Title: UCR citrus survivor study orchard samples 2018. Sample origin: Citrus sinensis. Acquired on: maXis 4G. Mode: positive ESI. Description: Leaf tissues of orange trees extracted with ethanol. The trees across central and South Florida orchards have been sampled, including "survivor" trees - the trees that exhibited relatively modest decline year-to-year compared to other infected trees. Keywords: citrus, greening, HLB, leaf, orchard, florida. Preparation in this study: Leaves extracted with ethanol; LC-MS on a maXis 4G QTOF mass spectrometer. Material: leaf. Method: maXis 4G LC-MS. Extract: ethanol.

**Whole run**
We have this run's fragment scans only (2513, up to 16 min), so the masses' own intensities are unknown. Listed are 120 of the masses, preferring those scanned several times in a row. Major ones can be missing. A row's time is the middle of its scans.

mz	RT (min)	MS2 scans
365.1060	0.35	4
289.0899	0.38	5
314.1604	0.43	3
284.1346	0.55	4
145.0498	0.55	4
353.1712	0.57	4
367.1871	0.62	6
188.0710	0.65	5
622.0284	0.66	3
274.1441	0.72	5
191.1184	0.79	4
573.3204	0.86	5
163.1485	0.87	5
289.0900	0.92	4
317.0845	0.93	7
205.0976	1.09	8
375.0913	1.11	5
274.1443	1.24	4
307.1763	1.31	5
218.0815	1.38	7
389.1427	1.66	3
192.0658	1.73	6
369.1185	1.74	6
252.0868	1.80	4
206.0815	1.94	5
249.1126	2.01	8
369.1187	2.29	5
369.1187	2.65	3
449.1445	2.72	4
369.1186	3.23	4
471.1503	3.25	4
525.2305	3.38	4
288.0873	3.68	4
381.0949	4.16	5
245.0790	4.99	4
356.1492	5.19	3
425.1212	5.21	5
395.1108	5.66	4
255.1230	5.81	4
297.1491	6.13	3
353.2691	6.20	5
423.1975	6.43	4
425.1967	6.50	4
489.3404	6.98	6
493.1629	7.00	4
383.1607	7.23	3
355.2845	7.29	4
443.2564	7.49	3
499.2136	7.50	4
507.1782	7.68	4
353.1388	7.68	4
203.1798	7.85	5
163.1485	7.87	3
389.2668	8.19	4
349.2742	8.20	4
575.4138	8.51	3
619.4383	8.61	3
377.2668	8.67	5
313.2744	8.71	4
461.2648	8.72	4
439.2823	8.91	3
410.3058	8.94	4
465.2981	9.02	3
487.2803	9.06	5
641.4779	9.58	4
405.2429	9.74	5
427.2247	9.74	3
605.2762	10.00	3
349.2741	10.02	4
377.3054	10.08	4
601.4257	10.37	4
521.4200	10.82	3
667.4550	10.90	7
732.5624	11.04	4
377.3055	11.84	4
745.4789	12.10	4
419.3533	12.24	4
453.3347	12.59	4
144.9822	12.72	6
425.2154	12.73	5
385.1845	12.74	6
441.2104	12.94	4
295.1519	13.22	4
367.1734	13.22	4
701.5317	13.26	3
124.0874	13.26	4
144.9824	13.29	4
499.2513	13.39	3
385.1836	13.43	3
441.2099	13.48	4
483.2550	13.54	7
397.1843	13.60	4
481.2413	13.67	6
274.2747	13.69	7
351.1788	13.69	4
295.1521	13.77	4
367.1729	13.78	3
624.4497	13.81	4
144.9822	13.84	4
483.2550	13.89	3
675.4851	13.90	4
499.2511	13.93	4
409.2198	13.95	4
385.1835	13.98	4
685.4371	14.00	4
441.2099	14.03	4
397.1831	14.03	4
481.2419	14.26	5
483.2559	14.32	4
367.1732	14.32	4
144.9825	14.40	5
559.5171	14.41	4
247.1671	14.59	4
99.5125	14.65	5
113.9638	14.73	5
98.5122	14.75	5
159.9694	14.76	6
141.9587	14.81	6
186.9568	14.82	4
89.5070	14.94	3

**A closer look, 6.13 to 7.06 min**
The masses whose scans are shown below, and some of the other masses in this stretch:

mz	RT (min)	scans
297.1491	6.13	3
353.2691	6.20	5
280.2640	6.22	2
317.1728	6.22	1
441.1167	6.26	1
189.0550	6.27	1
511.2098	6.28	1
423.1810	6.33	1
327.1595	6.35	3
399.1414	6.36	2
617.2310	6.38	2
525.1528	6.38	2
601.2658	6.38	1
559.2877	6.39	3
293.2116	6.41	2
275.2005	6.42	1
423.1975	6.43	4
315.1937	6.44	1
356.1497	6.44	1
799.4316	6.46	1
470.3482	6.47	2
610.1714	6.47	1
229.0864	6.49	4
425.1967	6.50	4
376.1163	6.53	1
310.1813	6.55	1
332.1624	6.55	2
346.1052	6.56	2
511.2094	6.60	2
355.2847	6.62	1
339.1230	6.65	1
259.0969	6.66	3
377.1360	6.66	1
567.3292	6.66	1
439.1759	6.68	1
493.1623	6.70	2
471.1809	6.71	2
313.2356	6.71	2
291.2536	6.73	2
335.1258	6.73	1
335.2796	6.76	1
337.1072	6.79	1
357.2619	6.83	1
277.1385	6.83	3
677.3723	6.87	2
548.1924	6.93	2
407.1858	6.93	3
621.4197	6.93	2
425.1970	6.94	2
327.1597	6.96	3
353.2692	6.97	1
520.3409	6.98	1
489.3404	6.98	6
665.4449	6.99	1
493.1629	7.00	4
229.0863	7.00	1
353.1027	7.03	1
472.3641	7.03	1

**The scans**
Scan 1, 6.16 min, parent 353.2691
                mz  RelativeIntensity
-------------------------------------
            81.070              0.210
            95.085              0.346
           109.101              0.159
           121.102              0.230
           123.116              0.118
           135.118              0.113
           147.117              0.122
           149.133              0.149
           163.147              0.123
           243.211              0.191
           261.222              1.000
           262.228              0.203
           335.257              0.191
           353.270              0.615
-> The ion is C21H37O4+.

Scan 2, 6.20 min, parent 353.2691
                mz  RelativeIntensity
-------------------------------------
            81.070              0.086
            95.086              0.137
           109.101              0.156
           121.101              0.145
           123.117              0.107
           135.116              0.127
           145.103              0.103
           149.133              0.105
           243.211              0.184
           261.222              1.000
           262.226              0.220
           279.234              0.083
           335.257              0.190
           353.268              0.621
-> The ion is C21H37O4+. Likely class: Fatty Acyls.

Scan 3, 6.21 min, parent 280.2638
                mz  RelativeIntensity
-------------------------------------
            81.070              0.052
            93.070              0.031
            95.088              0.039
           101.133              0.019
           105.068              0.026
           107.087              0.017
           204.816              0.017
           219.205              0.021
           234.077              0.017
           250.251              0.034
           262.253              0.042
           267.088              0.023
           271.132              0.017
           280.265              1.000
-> Neutral losses: H2O to 262.253. Fragment formulas: 262.253 C18H32N+, 101.133 C7H17+, 93.070 C7H9+, 81.070 C6H9+. A weak lead: FA 18:2 amide, C18H33NO, [M+H]+.

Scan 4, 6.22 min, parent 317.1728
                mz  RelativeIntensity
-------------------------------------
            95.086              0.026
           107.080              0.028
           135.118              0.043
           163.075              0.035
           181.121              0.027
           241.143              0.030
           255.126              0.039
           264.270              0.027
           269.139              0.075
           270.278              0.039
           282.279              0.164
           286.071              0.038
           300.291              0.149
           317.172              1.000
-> Fragments: 241.143 C13H21O4+, 181.121 C9H18NaO2+, 163.075 C10H11O2+, 135.118 C10H15+. Tentative composition C17H26NaO4+.

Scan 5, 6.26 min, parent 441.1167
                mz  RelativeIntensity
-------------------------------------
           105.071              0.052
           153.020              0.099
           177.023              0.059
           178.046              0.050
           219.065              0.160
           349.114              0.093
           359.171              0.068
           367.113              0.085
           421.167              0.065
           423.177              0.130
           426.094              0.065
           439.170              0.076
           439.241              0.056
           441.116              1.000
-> Tentative composition C21H22NaO9+. This scan alone may not settle the call.

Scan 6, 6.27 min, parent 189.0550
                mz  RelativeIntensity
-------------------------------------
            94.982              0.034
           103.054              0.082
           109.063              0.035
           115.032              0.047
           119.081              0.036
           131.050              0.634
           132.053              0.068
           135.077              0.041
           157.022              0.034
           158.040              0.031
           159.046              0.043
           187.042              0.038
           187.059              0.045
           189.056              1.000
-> Neutral losses: C3H2O3 to 103.054. The ion is C11H9O3+. This scan alone may not settle the call.
Structure candidates, most likely first: benzo[f][1,3]benzodioxol-5-ol, Oc1cccc2cc3c(cc12)OCO3 as [M+H]+ 0.04; 3-(1,3-benzodioxol-5-yl)-2-methylprop-2-enoic acid, CC(=Cc1ccc2c(c1)OCO2)C(=O)O as [M+H-H2O]+ 0.04; 4-(1,3-benzodioxol-5-yl)but-3-yn-2-one, CC(=O)C#Cc1ccc2c(c1)OCO2 as [M+H]+ 0.04; something else 0.88

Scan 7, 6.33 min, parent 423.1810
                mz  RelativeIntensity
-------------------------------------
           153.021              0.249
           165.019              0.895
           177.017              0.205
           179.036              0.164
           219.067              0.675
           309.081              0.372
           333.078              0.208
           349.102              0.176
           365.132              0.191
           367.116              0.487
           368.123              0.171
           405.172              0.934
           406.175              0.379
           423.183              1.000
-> Likely formula C25H26O6 ([M+H]+, ion C25H27O6+).

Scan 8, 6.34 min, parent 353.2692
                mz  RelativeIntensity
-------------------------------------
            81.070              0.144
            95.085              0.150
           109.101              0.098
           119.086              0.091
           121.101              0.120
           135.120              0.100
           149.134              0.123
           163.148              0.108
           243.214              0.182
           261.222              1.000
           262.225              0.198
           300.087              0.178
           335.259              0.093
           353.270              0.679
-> Fragments: 261.222 C18H29O+, 163.148 C12H19+, 149.134 C11H17+, 121.101 C9H13+, 95.085 C7H11+, 81.070 C6H9+. Likely formula C21H36O4 ([M+H]+, ion C21H37O4+). Likely class: Fatty Acyls.

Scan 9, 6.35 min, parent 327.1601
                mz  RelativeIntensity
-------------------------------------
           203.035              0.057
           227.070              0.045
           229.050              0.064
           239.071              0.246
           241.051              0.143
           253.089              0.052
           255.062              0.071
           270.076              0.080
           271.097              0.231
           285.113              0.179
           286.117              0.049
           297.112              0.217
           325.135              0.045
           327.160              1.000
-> Likely formula C20H22O4 ([M+H]+, ion C20H23O4+).
Structure candidates for C20H22O4 [M+H]+, most likely first: Dentatin, C=CC(C)(C)c1c2c(c(OC)c3ccc(=O)oc13)C=CC(C)(C)O2 0.29; C=CC(C)(C)c1c(OC)c2c(c3ccc(=O)oc13)OC(C)(C)C=C2 0.17; something else 0.54

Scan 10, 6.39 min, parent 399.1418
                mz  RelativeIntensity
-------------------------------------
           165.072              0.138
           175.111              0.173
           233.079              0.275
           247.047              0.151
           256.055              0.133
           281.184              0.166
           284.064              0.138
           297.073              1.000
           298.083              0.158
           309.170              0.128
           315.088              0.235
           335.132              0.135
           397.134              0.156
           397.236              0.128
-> The ion is C20H24NaO7+.

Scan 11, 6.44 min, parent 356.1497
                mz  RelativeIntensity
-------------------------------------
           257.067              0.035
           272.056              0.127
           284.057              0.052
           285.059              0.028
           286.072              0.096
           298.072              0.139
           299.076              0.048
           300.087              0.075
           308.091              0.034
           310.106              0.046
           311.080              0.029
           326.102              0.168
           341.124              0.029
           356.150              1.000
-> Fragment formulas: 326.102 C18H16NO5+, 298.072 C16H12NO5+. Likely formula C20H21NO5 ([M+H]+, ion C20H22NO5+). Likely class: Quinolines and derivatives.

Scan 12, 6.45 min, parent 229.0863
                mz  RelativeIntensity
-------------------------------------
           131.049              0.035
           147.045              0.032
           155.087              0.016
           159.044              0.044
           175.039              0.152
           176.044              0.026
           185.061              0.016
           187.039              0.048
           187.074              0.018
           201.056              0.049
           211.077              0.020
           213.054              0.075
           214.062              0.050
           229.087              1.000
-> Likely formula C14H12O3 ([M+H]+, ion C14H13O3+).
Structure candidates for C14H12O3 [M+H]+, most likely first: Seselin, CC1(C)C=Cc2c(ccc3ccc(=O)oc23)O1 0.10; Xanthyletin, CC1(C)C=Cc2cc3ccc(=O)oc3cc2O1 0.10; something else 0.80

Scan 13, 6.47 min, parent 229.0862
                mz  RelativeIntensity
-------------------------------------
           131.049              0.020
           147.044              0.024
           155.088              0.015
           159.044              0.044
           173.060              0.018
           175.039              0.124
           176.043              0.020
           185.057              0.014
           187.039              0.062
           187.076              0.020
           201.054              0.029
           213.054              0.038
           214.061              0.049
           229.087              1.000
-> Assigned product ions: 213.054 C13H9O3+, 187.039 C11H7O3+, 175.039 C10H7O3+, 159.044 C10H7O2+. Likely formula C14H12O3 ([M+H]+, ion C14H13O3+).
Structure candidates for C14H12O3 [M+H]+, most likely first: Seselin, CC1(C)C=Cc2c(ccc3ccc(=O)oc23)O1 0.10; Xanthyletin, CC1(C)C=Cc2cc3ccc(=O)oc3cc2O1 0.10; something else 0.80

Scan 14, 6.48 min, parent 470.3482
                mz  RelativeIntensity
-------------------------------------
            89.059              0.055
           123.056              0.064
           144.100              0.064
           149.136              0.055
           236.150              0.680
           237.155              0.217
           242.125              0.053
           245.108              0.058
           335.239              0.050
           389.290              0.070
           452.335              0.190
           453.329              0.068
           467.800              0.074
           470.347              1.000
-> Fragment formulas: 389.290 C21H41O6+, 236.150 C10H22NO5+. The ion is C26H48NO6+.

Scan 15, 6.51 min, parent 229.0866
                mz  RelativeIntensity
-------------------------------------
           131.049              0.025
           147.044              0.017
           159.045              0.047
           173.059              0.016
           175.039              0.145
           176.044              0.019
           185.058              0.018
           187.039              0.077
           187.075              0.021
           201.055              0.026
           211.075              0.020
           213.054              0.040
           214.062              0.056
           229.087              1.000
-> The ion is C14H13O3+. Likely class: Coumarins and derivatives.

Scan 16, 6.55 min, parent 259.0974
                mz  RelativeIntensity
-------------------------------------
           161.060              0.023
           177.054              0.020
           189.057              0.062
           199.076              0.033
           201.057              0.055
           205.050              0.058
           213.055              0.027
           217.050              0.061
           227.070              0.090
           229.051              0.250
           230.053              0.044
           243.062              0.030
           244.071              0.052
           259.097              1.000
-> Likely formula C15H14O4 ([M+H]+, ion C15H15O4+). Likely class: Coumarins and derivatives.
Structure candidates for C15H14O4 [M+H]+, most likely first: Xanthoxyletin, COc1c2c(cc3oc(=O)ccc13)OC(C)(C)C=C2 0.24; 5-Methoxyseselin, COc1cc2c(c3oc(=O)ccc13)C=CC(C)(C)O2 0.07; something else 0.69

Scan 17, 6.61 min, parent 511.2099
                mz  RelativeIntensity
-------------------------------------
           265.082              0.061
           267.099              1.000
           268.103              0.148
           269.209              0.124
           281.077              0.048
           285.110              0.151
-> The ion is C30H32NaO6+.

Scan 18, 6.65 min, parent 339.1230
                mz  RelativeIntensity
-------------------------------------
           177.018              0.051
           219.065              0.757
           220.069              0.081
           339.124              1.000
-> Likely formula C20H18O5 ([M+H]+, ion C20H19O5+).
Structure candidates for C20H18O5 [M+H]+, most likely first: CC1(C)C=Cc2c(cc(O)c(C(=O)C=Cc3ccc(O)cc3)c2O)O1 0.08; CC1(C)C=Cc2c(cc(O)c3c2OC(c2ccc(O)cc2)CC3=O)O1 0.04; something else 0.88

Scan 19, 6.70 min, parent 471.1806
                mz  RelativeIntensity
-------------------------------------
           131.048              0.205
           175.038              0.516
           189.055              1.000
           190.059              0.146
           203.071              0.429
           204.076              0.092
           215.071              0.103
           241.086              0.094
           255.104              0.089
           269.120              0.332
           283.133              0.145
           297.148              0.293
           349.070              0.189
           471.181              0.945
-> Likely formula C29H26O6 ([M+H]+, ion C29H27O6+). Likely class: Coumarins and derivatives.

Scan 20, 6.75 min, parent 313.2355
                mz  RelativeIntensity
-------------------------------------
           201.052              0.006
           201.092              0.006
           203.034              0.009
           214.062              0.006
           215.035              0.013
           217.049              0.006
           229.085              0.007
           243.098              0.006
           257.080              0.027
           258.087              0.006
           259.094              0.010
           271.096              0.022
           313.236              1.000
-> The ion is C16H34NaO4+. This ion alone may not settle the call.

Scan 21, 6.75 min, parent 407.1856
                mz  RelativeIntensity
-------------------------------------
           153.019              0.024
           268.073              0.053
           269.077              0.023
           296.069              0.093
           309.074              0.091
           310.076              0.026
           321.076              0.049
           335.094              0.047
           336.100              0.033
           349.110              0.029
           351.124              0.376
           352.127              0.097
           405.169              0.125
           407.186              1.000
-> Fragment formulas: 351.124 C21H19O5+, 321.076 C19H13O5+, 153.019 C7H5O4+. Likely formula C25H26O5 ([M+H]+, ion C25H27O5+). Likely class: Flavonoids.

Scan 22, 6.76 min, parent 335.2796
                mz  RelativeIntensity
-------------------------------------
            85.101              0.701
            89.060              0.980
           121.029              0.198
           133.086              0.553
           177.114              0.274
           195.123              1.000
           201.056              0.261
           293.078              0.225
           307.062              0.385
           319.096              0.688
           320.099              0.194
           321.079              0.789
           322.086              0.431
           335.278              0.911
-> Tentative composition C18H39O5+. This scan alone may not settle the call.

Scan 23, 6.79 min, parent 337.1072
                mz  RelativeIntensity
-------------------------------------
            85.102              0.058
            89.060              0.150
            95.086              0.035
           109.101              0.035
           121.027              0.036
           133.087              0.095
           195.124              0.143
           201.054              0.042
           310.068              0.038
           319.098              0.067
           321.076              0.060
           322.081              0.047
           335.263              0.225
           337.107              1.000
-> Fragment formulas: 321.076 C19H13O5+, 201.054 C12H9O3+. Likely formula C20H16O5 ([M+H]+, ion C20H17O5+).

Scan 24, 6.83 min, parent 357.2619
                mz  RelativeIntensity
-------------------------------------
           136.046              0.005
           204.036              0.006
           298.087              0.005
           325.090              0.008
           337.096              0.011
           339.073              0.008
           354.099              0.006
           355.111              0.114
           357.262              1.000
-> Tentative composition C18H38NaO5+. This ion alone may not settle the call.

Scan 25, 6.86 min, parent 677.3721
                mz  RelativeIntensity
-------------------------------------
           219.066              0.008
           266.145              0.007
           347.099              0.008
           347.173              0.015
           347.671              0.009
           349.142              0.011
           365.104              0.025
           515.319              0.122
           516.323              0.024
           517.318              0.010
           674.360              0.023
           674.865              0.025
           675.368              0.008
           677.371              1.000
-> Neutral losses: C6H10O5 to 515.319. Fragments: 517.318 C30H45O7+, 515.319 C25H48NaO9+, 219.066 C12H11O4+. Tentative composition C31H58NaO14+.

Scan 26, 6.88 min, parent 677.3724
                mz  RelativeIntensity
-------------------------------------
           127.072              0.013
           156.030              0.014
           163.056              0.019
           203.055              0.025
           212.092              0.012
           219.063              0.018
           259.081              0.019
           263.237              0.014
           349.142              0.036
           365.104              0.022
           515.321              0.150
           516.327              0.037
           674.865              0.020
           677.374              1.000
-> Assigned product ions: 263.237 C18H31O+, 259.081 C11H15O7+, 203.055 C8H11O6+. The ion is C31H58NaO14+. Likely class: Glycerolipids.

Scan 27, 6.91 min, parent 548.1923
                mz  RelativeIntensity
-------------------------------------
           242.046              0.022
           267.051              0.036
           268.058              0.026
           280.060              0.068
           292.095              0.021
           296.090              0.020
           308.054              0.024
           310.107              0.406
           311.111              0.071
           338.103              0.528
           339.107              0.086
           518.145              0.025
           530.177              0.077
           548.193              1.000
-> [M+H]+ of C30H29NO9; a weak lead is COc1cc(C2Oc3ccc4c(=O)c5c(O)cc6c(c5n(C)c4c3OC2CO)C=CC(C)(C)O6)cc(OC)c1O or something close to it.
Structure candidates for C30H29NO9 [M+H]+, most likely first: COc1cc(C2Oc3ccc4c(=O)c5c(O)cc6c(c5n(C)c4c3OC2CO)C=CC(C)(C)O6)cc(OC)c1O 0.31; something else 0.69

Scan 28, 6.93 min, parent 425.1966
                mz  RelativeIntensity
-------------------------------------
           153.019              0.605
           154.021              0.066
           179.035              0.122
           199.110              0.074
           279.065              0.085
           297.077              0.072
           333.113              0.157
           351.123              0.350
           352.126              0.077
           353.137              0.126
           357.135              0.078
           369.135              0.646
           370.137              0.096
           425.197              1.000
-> Neutral losses: C5H8 to 357.135. Fragment formulas: 351.123 C21H19O5+, 279.065 C17H11O4+, 179.035 C9H7O4+, 153.019 C7H5O4+. Likely formula C25H28O6 ([M+H]+, ion C25H29O6+).

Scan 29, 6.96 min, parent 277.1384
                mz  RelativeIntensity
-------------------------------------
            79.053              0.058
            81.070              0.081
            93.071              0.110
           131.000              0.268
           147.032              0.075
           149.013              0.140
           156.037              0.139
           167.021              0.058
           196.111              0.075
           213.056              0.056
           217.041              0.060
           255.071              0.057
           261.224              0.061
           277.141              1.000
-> Fragments with one fitting formula: 81.070 C6H9+. Formula: undetermined. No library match.

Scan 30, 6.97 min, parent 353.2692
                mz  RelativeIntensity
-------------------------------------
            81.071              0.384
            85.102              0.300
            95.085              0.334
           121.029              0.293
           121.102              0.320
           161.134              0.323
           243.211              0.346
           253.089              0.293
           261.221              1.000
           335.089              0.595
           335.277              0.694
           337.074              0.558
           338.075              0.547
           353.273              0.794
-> Fragments: 261.221 C18H29O+, 243.211 C18H27+, 81.071 C6H9+. Tentative composition C21H37O4+.

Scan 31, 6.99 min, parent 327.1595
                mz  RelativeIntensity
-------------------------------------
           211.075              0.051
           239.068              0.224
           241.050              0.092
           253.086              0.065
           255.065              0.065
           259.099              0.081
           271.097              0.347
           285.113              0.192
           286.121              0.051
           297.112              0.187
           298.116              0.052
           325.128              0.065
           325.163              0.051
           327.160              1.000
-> Assigned ions: 297.112 C18H17O4+, 285.113 C17H17O4+, 271.097 C16H15O4+. Likely formula C20H22O4 ([M+H]+, ion C20H23O4+).
Structure candidates for C20H22O4 [M+H]+, most likely first: Dentatin, C=CC(C)(C)c1c2c(c(OC)c3ccc(=O)oc13)C=CC(C)(C)O2 0.29; C=CC(C)(C)c1c(OC)c2c(c3ccc(=O)oc13)OC(C)(C)C=C2 0.17; something else 0.54

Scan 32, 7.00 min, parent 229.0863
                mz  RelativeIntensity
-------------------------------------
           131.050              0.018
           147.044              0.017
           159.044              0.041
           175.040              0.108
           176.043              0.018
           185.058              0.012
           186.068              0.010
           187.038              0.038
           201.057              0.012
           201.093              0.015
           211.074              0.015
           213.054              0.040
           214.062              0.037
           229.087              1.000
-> The ion is C14H13O3+. Likely class: Coumarins and derivatives. May be an in-source fragment.

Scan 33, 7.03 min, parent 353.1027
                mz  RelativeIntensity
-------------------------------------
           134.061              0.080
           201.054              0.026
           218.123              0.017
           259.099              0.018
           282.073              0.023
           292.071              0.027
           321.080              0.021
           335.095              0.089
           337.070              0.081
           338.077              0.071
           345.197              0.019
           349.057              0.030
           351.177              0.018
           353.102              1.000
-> Fragment formulas: 337.070 C19H13O6+, 201.054 C12H9O3+. Tentative composition C20H17O6+.

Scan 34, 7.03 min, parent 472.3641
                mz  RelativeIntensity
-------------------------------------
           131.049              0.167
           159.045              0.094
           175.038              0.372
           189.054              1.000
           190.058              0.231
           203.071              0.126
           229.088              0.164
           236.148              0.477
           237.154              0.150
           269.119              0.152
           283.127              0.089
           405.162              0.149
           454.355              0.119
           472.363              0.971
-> Peaks explained: 189.054 C11H9O3+, 175.038 C10H7O3+, 131.049 C9H7O+. Tentative composition C26H50NO6+.

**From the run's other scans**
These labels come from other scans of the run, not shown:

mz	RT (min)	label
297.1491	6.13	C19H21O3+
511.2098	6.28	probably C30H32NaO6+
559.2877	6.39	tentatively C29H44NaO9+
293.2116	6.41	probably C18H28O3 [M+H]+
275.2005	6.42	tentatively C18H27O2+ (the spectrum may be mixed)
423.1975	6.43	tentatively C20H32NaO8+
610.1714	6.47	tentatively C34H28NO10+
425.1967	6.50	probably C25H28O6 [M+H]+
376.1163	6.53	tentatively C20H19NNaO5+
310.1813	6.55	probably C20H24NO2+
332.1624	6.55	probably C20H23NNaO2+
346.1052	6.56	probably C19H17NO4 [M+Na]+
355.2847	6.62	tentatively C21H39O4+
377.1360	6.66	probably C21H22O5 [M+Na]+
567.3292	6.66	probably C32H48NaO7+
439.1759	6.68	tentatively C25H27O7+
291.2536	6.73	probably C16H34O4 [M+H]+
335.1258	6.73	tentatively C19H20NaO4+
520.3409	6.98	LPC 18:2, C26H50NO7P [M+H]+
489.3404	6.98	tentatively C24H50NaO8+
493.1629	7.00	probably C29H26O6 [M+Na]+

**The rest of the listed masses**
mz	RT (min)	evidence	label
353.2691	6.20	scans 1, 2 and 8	probably C21H36O4 [M+H]+
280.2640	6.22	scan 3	tentatively FA 18:2 amide, C18H33NO [M+H]+
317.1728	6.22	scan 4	tentatively C17H26NaO4+
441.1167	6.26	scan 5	tentatively C21H22NaO9+
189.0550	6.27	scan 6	probably C11H9O3+
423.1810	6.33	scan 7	probably C25H26O6 [M+H]+
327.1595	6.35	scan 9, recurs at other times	probably C20H22O4 [M+H]+ (perhaps background, or a peak's tail)
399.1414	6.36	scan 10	C20H24NaO7+
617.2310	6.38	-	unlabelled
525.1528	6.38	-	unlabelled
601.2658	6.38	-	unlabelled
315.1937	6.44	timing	probably [M+Na]+ of the molecule that gives 293.2116 (C18H28O3)
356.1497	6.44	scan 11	probably C20H21NO5 [M+H]+
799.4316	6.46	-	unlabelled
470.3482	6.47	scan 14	C26H48NO6+
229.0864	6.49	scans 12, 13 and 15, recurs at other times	probably C14H12O3 [M+H]+ (perhaps background, or a peak's tail)
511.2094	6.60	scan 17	C30H32NaO6+
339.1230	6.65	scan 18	probably C20H18O5 [M+H]+
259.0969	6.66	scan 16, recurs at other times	probably C15H14O4 [M+H]+ (perhaps background, or a peak's tail)
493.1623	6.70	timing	probably [M+Na]+ of the molecule that gives 471.1809 (C29H26O6)
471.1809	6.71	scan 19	probably C29H26O6 [M+H]+
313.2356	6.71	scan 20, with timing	probably [M+Na]+ of the molecule that gives 291.2536 (C16H34O4)
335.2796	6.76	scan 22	tentatively C18H39O5+
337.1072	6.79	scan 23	probably C20H16O5 [M+H]+
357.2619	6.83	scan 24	tentatively C18H38NaO5+
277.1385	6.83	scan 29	unlabelled
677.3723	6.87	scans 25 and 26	tentatively C31H58NaO14+
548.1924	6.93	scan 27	tentatively COc1cc(C2Oc3ccc4c(=O)c5c(O)cc6c(c5n(C)c4c3OC2CO)C=CC(C)(C)O6)cc(OC)c1O or an isomer, C30H29NO9 [M+H]+
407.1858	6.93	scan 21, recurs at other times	probably C25H26O5 [M+H]+ (perhaps background, or a peak's tail)
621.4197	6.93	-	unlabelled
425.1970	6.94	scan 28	probably C25H28O6 [M+H]+
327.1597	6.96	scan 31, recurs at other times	probably C20H22O4 [M+H]+ (perhaps background, or a peak's tail)
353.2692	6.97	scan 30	tentatively C21H37O4+
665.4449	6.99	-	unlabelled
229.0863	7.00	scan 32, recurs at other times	C14H13O3+ (perhaps background, or a peak's tail)
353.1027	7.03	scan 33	tentatively C20H17O6+
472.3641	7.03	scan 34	tentatively C26H50NO6+

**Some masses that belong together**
- At 6.41 min, 2 masses probably come from one molecule, C18H28O3: 293.2116 [M+H]+ and 315.1937 [M+Na]+.
- At 6.71 min, 2 masses probably come from one molecule, C29H26O6: 471.1809 [M+H]+ and 493.1623 [M+Na]+.
- At 6.73 min, 2 masses probably come from one molecule, C16H34O4: 291.2536 [M+H]+ and 313.2356 [M+Na]+.